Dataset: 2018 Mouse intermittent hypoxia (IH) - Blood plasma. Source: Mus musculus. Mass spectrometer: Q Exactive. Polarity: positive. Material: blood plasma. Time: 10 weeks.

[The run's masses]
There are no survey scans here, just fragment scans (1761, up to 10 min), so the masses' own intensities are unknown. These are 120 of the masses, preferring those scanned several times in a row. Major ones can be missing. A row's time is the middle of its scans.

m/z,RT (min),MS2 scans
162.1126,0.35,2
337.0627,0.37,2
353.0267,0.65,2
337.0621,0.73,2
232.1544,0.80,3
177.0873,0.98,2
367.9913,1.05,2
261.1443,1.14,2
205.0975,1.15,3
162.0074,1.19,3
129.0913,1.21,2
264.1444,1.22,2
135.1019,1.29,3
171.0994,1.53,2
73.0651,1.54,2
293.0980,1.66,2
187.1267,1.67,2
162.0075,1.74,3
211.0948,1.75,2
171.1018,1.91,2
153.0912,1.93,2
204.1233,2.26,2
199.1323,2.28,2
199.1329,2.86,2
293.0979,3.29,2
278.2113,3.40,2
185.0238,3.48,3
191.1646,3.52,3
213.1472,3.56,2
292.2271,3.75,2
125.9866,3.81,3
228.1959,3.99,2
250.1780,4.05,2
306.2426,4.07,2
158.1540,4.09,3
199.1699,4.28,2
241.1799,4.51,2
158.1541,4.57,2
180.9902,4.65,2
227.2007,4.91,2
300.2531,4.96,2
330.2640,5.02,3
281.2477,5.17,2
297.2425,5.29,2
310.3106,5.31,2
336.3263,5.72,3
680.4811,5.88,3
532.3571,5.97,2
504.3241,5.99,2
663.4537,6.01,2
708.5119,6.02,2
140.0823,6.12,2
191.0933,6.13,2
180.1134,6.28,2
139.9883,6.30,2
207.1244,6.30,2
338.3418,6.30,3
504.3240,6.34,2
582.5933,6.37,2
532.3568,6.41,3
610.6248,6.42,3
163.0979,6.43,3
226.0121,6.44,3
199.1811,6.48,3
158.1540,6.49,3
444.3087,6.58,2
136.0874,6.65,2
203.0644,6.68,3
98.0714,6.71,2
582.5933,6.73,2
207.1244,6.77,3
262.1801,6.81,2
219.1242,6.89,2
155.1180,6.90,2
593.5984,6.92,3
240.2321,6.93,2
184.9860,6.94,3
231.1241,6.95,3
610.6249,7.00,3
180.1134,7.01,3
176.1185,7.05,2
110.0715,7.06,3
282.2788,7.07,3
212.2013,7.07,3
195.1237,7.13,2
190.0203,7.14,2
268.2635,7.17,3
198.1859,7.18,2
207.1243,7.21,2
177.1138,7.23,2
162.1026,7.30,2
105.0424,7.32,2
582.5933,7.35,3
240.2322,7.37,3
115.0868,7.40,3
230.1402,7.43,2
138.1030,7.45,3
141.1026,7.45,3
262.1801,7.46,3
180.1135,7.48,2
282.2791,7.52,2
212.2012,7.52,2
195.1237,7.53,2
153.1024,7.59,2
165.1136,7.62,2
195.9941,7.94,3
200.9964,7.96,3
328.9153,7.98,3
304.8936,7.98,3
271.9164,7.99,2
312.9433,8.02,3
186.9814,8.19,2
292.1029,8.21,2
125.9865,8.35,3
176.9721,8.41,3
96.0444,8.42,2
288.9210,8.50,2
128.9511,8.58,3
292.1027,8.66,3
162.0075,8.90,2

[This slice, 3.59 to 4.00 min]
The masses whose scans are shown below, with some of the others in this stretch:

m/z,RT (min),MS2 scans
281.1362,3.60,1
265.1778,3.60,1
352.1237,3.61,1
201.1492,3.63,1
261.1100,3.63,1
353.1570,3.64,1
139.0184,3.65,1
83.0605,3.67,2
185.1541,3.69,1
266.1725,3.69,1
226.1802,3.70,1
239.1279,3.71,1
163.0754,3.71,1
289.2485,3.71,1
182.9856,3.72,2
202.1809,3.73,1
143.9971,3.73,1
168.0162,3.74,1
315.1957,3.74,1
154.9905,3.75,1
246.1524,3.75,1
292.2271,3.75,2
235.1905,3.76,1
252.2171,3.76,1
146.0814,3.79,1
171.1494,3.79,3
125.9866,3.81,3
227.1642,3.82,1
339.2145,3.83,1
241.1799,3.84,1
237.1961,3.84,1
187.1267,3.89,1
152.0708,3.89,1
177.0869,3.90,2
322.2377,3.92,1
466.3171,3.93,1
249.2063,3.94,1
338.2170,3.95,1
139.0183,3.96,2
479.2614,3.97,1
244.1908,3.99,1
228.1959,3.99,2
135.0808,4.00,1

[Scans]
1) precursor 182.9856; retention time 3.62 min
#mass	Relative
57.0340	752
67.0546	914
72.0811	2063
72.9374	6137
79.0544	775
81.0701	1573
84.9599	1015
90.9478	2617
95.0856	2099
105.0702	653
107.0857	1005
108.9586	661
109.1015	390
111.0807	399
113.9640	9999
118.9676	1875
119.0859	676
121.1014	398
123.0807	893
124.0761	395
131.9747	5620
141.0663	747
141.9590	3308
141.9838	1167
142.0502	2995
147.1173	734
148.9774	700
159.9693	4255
Reads as inorganic or metal-containing ion.

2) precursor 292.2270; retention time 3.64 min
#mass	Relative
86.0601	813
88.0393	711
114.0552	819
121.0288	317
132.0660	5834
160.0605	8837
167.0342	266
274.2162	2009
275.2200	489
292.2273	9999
Ion formula probably C18H30NO2+. Much of the strong signal is not assigned to this ion.

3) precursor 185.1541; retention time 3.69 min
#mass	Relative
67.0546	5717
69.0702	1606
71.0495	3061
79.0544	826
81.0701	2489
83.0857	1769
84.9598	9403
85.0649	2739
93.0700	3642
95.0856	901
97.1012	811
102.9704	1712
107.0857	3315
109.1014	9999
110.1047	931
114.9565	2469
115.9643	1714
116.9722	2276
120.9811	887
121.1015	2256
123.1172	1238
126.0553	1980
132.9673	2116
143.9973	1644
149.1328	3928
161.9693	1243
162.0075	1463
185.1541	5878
The ion is C11H21O2+.
Fragment ions:
  185.1541 = C11H21O2+ precursor
  149.1328 = C11H17+ (loss of 2 H2O)
  123.1172 = C9H15+ (loss of C2H6O2)
  121.1015 = C9H13+
  109.1014 = C8H13+ (loss of C3H8O2)
  107.0857 = C8H11+
  97.1012 = C7H13+ (loss of C4H8O2)
  95.0856 = C7H11+ (loss of C4H10O2)
  93.0700 = C7H9+
  85.0649 = C5H9O+ (loss of C6H12O)
  83.0857 = C6H11+ (loss of C5H10O2)
  81.0701 = C6H9+ (loss of C5H12O2)
  79.0544 = C6H7+
  71.0495 = C4H7O+ (loss of C7H14O)
  69.0702 = C5H9+ (loss of C6H12O2)
  67.0546 = C5H7+ (loss of C6H14O2)
Candidates, with the chance of each:
  undecane-2,10-dione, CC(=O)CCCCCCCC(C)=O as [M+H]+: 0.11
  4,6-dihydroxy-9-methyldecan-2-one, CC(=O)CC(O)CC(O)CCC(C)C as [M+H-H2O]+: 0.04
  other: 0.85

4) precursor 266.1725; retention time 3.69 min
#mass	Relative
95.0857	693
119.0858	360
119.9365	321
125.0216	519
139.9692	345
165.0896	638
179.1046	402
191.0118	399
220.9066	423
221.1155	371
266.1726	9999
Ion formula probably C13H25NNaO3+. A better scan would help confirm this.
Fragment ions:
  266.1726 = C13H25NNaO3+ precursor
  221.1155 = C11H18NaO3+ (loss of C2H7N)
  179.1046 = C9H16NaO2+ (loss of C4H9NO)
  165.0896 = C8H14NaO2+ (loss of C5H11NO)
  125.0216 = C4H6NaO3+ (loss of C9H19N)
  119.0858 = C9H11+
  95.0857 = C7H11+ (loss of C6H14NNaO3)

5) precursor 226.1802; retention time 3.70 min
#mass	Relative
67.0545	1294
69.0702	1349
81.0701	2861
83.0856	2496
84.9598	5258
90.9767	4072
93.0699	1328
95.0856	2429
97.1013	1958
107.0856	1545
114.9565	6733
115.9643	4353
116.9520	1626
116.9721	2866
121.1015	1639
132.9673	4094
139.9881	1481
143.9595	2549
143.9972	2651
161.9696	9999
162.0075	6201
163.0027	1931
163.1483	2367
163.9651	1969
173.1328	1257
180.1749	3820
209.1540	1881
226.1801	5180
The ion is C13H24NO2+. A better scan would help confirm this. Much of the strong signal is not assigned to this ion.

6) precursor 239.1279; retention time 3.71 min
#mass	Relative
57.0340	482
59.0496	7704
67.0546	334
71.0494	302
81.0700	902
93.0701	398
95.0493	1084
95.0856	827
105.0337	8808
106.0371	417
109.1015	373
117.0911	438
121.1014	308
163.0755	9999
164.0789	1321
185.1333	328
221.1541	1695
C13H19O4+; most likely C13H18O4 as [M+H]+. No structure assigned.
Fragment ions:
  163.0755 = C10H11O2+ (loss of C3H8O2)
  117.0911 = C6H13O2+ (loss of C7H6O2)
  105.0337 = C7H5O+ (loss of C6H14O3)
  95.0856 = C7H11+ (loss of C6H8O4)
  95.0493 = C6H7O+ (loss of C7H12O3)
  81.0700 = C6H9+ (loss of C7H10O4)
  59.0496 = C3H7O+ (loss of C10H12O3)
  57.0340 = C3H5O+ (loss of C10H14O3)

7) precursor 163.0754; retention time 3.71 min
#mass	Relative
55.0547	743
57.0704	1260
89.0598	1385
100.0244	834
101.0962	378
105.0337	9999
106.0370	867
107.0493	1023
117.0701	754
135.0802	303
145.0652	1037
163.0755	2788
The ion is C10H11O2+. A better scan would help confirm this.
Fragment ions:
  163.0755 = C10H11O2+ precursor
  145.0652 = C10H9O+ (loss of H2O)
  117.0701 = C9H9+ (loss of CH2O2)
  107.0493 = C7H7O+ (loss of C3H4O)
  105.0337 = C7H5O+ (loss of C3H6O)
  55.0547 = C4H7+ (loss of C6H4O2)

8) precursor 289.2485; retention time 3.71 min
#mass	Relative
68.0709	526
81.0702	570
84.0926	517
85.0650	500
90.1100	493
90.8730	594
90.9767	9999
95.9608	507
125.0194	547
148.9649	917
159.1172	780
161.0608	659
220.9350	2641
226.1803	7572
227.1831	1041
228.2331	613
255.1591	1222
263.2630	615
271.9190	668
Low-mass fragments fit 85.0650 C5H9O+, 81.0702 C6H9+. Formula: undetermined. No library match.

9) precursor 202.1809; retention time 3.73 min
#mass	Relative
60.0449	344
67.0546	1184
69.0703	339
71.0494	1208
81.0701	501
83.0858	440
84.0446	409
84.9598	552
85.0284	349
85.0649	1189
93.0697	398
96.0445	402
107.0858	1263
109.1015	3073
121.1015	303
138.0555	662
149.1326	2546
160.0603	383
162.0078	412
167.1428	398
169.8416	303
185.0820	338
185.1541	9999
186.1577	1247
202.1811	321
The ion is C11H24NO2+.
Fragment ions:
  202.1811 = C11H24NO2+ precursor
  185.1541 = C11H21O2+ (loss of NH3)
  149.1326 = C11H17+ (loss of 2 H2O + NH3)
  109.1015 = C8H13+
  107.0858 = C8H11+
  85.0649 = C5H9O+ (loss of C6H15NO)
  84.0446 = C4H6NO+
  83.0858 = C6H11+ (loss of C5H13NO2)
  81.0701 = C6H9+
  71.0494 = C4H7O+ (loss of C7H17NO)
  67.0546 = C5H7+

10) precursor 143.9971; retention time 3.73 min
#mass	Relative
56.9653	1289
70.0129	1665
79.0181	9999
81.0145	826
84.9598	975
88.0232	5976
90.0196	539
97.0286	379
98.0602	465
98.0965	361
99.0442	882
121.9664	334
Low-mass fragments fit 79.0181 C5H3O+. Formula: undetermined. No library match.

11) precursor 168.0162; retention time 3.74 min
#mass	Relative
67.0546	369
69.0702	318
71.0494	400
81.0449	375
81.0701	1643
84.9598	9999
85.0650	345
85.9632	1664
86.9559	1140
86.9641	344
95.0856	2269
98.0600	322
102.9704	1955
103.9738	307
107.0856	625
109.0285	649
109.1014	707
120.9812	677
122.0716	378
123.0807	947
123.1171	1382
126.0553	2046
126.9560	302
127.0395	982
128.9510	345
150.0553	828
Formula: undetermined. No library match.

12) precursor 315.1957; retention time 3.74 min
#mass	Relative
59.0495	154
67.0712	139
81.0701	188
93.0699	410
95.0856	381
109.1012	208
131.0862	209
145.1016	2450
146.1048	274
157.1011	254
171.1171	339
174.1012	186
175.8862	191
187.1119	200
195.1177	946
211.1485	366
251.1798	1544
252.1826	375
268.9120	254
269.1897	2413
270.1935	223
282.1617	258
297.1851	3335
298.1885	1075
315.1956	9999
The ion is C20H27O3+.
Fragment ions:
  315.1956 = C20H27O3+ precursor
  297.1851 = C20H25O2+ (loss of H2O)
  269.1897 = C19H25O+ (loss of CH2O2)
  251.1798 = C19H23+ (loss of CH2O2 + H2O)
  211.1485 = C16H19+ (loss of C4H8O3)
  195.1177 = C15H15+ (loss of C5H12O3)
  187.1119 = C13H15O+ (loss of C7H12O2)
  171.1171 = C13H15+ (loss of C7H12O3)
  157.1011 = C12H13+ (loss of C8H14O3)
  145.1016 = C11H13+ (loss of C9H14O3)
  131.0862 = C10H11+ (loss of C10H16O3)
  109.1012 = C8H13+
  95.0856 = C7H11+
  93.0699 = C7H9+
  81.0701 = C6H9+
  59.0495 = C3H7O+

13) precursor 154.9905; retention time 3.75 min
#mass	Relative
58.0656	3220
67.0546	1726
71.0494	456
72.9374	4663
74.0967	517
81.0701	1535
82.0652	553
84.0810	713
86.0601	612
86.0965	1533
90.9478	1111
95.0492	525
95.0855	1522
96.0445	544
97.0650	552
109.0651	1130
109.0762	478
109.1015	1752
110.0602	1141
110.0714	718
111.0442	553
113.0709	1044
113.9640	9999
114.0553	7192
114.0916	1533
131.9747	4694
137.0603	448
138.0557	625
Probably not a sample metabolite as such: iron adduct ion, FeC4H7N2O+.

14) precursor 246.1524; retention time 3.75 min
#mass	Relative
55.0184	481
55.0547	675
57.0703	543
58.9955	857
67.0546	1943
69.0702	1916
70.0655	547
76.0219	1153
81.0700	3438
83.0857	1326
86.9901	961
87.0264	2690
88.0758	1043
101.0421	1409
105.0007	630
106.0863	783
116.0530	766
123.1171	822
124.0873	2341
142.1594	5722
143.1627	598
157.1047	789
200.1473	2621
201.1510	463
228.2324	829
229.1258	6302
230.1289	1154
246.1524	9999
Tentatively 2-octyl-1,3-thiazolidine-4-carboxylic acid, CCCCCCCCC1NC(C(=O)O)CS1 (C12H23NO2S, [M+H]+).
Fragment ions:
  246.1524 = C12H24NO2S+ precursor
  229.1258 = C12H21O2S+ (loss of NH3)
  200.1473 = C11H22NS+ (loss of CH2O2)
  157.1047 = C9H17S+ (loss of C3H7NO2)
  142.1594 = C9H20N+ (loss of C3H4O2S)
  123.1171 = C9H15+ (loss of C3H9NO2S)
  116.0530 = C5H10NS+ (loss of C7H14O2)
  106.0863 = C4H12NO2+ (loss of C8H12S)
  105.0007 = C3H5O2S+ (loss of C9H19N)
  101.0421 = C5H9S+ (loss of C7H15NO2)
  88.0758 = C4H10NO+ (loss of C8H14OS)
  87.0264 = C4H7S+ (loss of C8H17NO2)
  86.9901 = C3H3OS+ (loss of C9H21NO)
  83.0857 = C6H11+ (loss of C6H13NO2S)
  81.0700 = C6H9+ (loss of C6H15NO2S)
  76.0219 = C2H6NS+ (loss of C10H18O2)
  70.0655 = C4H8N+ (loss of C8H16O2S)
  69.0702 = C5H9+ (loss of C7H15NO2S)
  67.0546 = C5H7+ (loss of C7H17NO2S)
  58.9955 = C2H3S+ (loss of C10H21NO2)
  57.0703 = C4H9+ (loss of C8H15NO2S)
  55.0547 = C4H7+ (loss of C8H17NO2S)
  55.0184 = C3H3O+ (loss of C9H21NOS)
Candidates for C12H23NO2S [M+H]+, with the chance of each:
  2-octyl-1,3-thiazolidine-4-carboxylic acid, CCCCCCCCC1NC(C(=O)O)CS1: 0.69
  other: 0.31

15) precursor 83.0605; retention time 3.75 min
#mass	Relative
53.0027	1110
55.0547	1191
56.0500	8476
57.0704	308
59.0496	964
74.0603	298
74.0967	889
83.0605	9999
C4H7N2+; most likely C4H6N2 as [M+H]+. No structure assigned.
Fragment ions:
  83.0605 = C4H7N2+ precursor
  56.0500 = C3H6N+ (loss of HCN)
Candidates for C4H6N2 [M+H]+, with the chance of each:
  Fomepizole, Cc1cn[nH]c1: 0.42
  4-methylimidazole, Cc1cnc[nH]1: 0.08
  other: 0.50

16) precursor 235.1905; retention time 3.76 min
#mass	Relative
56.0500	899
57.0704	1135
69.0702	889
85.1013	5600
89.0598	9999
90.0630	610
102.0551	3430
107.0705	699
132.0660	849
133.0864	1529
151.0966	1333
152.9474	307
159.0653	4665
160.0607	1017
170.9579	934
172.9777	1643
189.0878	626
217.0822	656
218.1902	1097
C12H27O4+; most likely C12H26O4 as [M+H]+. No structure assigned. Class: Organooxygen compounds.
Fragment ions:
  151.0966 = C6H15O4+ (loss of C6H12)
  133.0864 = C6H13O3+ (loss of C6H14O)
  107.0705 = C4H11O3+ (loss of C8H16O)
  89.0598 = C4H9O2+ (loss of C8H18O2)
  85.1013 = C6H13+ (loss of C6H14O4)
  69.0702 = C5H9+
  57.0704 = C4H9+ (loss of C8H18O4)
Candidates for C12H26O4 [M+H]+, with the chance of each:
  2-[2-(2-hexoxyethoxy)ethoxy]ethanol, CCCCCCOCCOCCOCCO: 0.41
  2-[2-[2-(4-methylpentoxy)ethoxy]ethoxy]ethanol, CC(C)CCCOCCOCCOCCO: 0.07
  other: 0.52

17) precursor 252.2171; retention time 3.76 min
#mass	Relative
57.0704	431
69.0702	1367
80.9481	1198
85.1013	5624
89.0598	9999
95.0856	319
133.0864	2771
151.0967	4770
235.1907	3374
Comes out with scan 16, and the two masses fit one molecule, C12H26O4, as [M+H]+ there and [M+NH4]+ here. That would make the ion C12H30NO4+.
Fragment ions:
  235.1907 = C12H27O4+ (loss of NH3)
  151.0967 = C6H15O4+ (loss of C6H15N)
  133.0864 = C6H13O3+
  89.0598 = C4H9O2+
  85.1013 = C6H13+
  69.0702 = C5H9+
  57.0704 = C4H9+

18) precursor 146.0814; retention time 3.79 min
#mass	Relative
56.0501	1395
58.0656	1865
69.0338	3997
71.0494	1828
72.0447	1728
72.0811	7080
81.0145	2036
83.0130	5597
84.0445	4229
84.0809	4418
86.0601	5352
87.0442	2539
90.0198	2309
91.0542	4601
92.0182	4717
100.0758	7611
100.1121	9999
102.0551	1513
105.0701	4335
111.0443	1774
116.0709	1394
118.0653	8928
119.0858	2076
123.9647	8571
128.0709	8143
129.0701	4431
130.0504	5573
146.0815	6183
C6H12NO3+; most likely C6H11NO3 as [M+H]+. No structure assigned.
Fragment ions:
  146.0815 = C6H12NO3+ precursor
  130.0504 = C5H8NO3+ (loss of CH4)
  128.0709 = C6H10NO2+ (loss of H2O)
  116.0709 = C5H10NO2+ (loss of CH2O)
  111.0443 = C6H7O2+ (loss of H2O + NH3)
  102.0551 = C4H8NO2+ (loss of C2H4O)
  100.0758 = C5H10NO+ (loss of CH2O2)
  87.0442 = C4H7O2+ (loss of C2H5NO)
  86.0601 = C4H8NO+ (loss of C2H4O2)
  84.0809 = C5H10N+ (loss of CH2O3)
  84.0445 = C4H6NO+ (loss of C2H6O2)
  83.0130 = C4H3O2+
  72.0811 = C4H10N+ (loss of C2H2O3)
  72.0447 = C3H6NO+ (loss of C3H6O2)
  71.0494 = C4H7O+ (loss of C2H5NO2)
  69.0338 = C4H5O+ (loss of C2H7NO2)
  58.0656 = C3H8N+ (loss of C3H4O3)
  56.0501 = C3H6N+ (loss of C3H6O3)

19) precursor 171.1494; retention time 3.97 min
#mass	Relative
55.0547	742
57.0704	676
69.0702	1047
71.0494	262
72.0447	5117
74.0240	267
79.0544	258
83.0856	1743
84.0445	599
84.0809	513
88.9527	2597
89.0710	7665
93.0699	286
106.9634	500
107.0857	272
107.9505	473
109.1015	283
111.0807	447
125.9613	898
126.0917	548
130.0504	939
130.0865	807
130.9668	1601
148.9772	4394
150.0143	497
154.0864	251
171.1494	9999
The ion is C9H19N2O+.
Fragment ions:
  171.1494 = C9H19N2O+ precursor
  126.0917 = C7H12NO+ (loss of C2H7N)
  111.0807 = C7H11O+ (loss of C2H8N2)
  89.0710 = C3H9N2O+ (loss of C6H10)
  84.0809 = C5H10N+ (loss of C4H9NO)
  84.0445 = C4H6NO+ (loss of C5H13N)
  83.0856 = C6H11+ (loss of C3H8N2O)
  72.0447 = C3H6NO+ (loss of C6H13N)
  69.0702 = C5H9+ (loss of C4H10N2O)
  57.0704 = C4H9+ (loss of C5H10N2O)
  55.0547 = C4H7+ (loss of C5H12N2O)
Candidates for C9H18N2O [M+H]+, with the chance of each:
  3-Cyclohexyl-1,1-dimethylurea, CN(C)C(=O)NC1CCCCC1: 0.38
  other: 0.62

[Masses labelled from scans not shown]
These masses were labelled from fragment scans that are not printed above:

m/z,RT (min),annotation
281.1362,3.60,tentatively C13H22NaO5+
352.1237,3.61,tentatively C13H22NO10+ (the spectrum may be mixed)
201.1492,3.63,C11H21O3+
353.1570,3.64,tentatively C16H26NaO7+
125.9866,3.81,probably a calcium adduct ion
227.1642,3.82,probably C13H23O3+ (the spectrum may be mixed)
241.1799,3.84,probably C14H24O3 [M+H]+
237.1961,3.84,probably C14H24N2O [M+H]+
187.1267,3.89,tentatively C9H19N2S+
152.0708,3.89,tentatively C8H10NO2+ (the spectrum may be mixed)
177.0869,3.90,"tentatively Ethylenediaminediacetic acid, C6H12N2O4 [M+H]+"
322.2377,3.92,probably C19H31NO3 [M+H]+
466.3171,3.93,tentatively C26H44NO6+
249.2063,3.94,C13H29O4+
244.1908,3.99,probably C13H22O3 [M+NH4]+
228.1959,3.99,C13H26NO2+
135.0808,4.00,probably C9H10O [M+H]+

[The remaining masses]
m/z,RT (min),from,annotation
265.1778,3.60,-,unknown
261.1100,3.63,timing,probably [M+Na]+ of the molecule that gives 239.1279 (C13H18O4)
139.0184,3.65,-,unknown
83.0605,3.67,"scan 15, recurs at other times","probably C4H6N2 [M+H]+ (perhaps background, or a peak's tail)"
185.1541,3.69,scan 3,C11H21O2+
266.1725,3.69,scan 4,tentatively C13H25NNaO3+
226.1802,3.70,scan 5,probably C13H24NO2+ (the spectrum may be mixed)
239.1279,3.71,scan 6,probably C13H18O4 [M+H]+
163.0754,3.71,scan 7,probably C10H11O2+
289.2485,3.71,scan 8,unknown
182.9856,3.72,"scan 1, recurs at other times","probably an inorganic or metal-containing ion (perhaps background, or a peak's tail)"
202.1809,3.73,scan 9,C11H24NO2+
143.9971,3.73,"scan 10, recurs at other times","unknown (perhaps background, or a peak's tail)"
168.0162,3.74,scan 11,unknown
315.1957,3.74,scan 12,C20H27O3+
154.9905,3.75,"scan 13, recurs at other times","probably an iron adduct ion (perhaps background, or a peak's tail)"
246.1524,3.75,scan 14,"tentatively 2-octyl-1,3-thiazolidine-4-carboxylic acid, C12H23NO2S [M+H]+"
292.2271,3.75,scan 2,tentatively C18H30NO2+ (the spectrum may be mixed)
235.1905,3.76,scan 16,probably C12H26O4 [M+H]+
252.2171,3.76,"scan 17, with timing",probably [M+NH4]+ of the molecule that gives 235.1905 (C12H26O4)
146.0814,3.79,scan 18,probably C6H11NO3 [M+H]+
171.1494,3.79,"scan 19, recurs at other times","C9H19N2O+ (perhaps background, or a peak's tail)"
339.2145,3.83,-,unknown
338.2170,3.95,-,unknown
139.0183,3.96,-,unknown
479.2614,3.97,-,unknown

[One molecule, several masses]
- At 3.71 min, 2 masses probably come from one molecule, C13H18O4: 239.1279 [M+H]+ and 261.1100 [M+Na]+.
- At 3.76 min, 2 masses probably come from one molecule, C12H26O4: 235.1905 [M+H]+ and 252.2171 [M+NH4]+.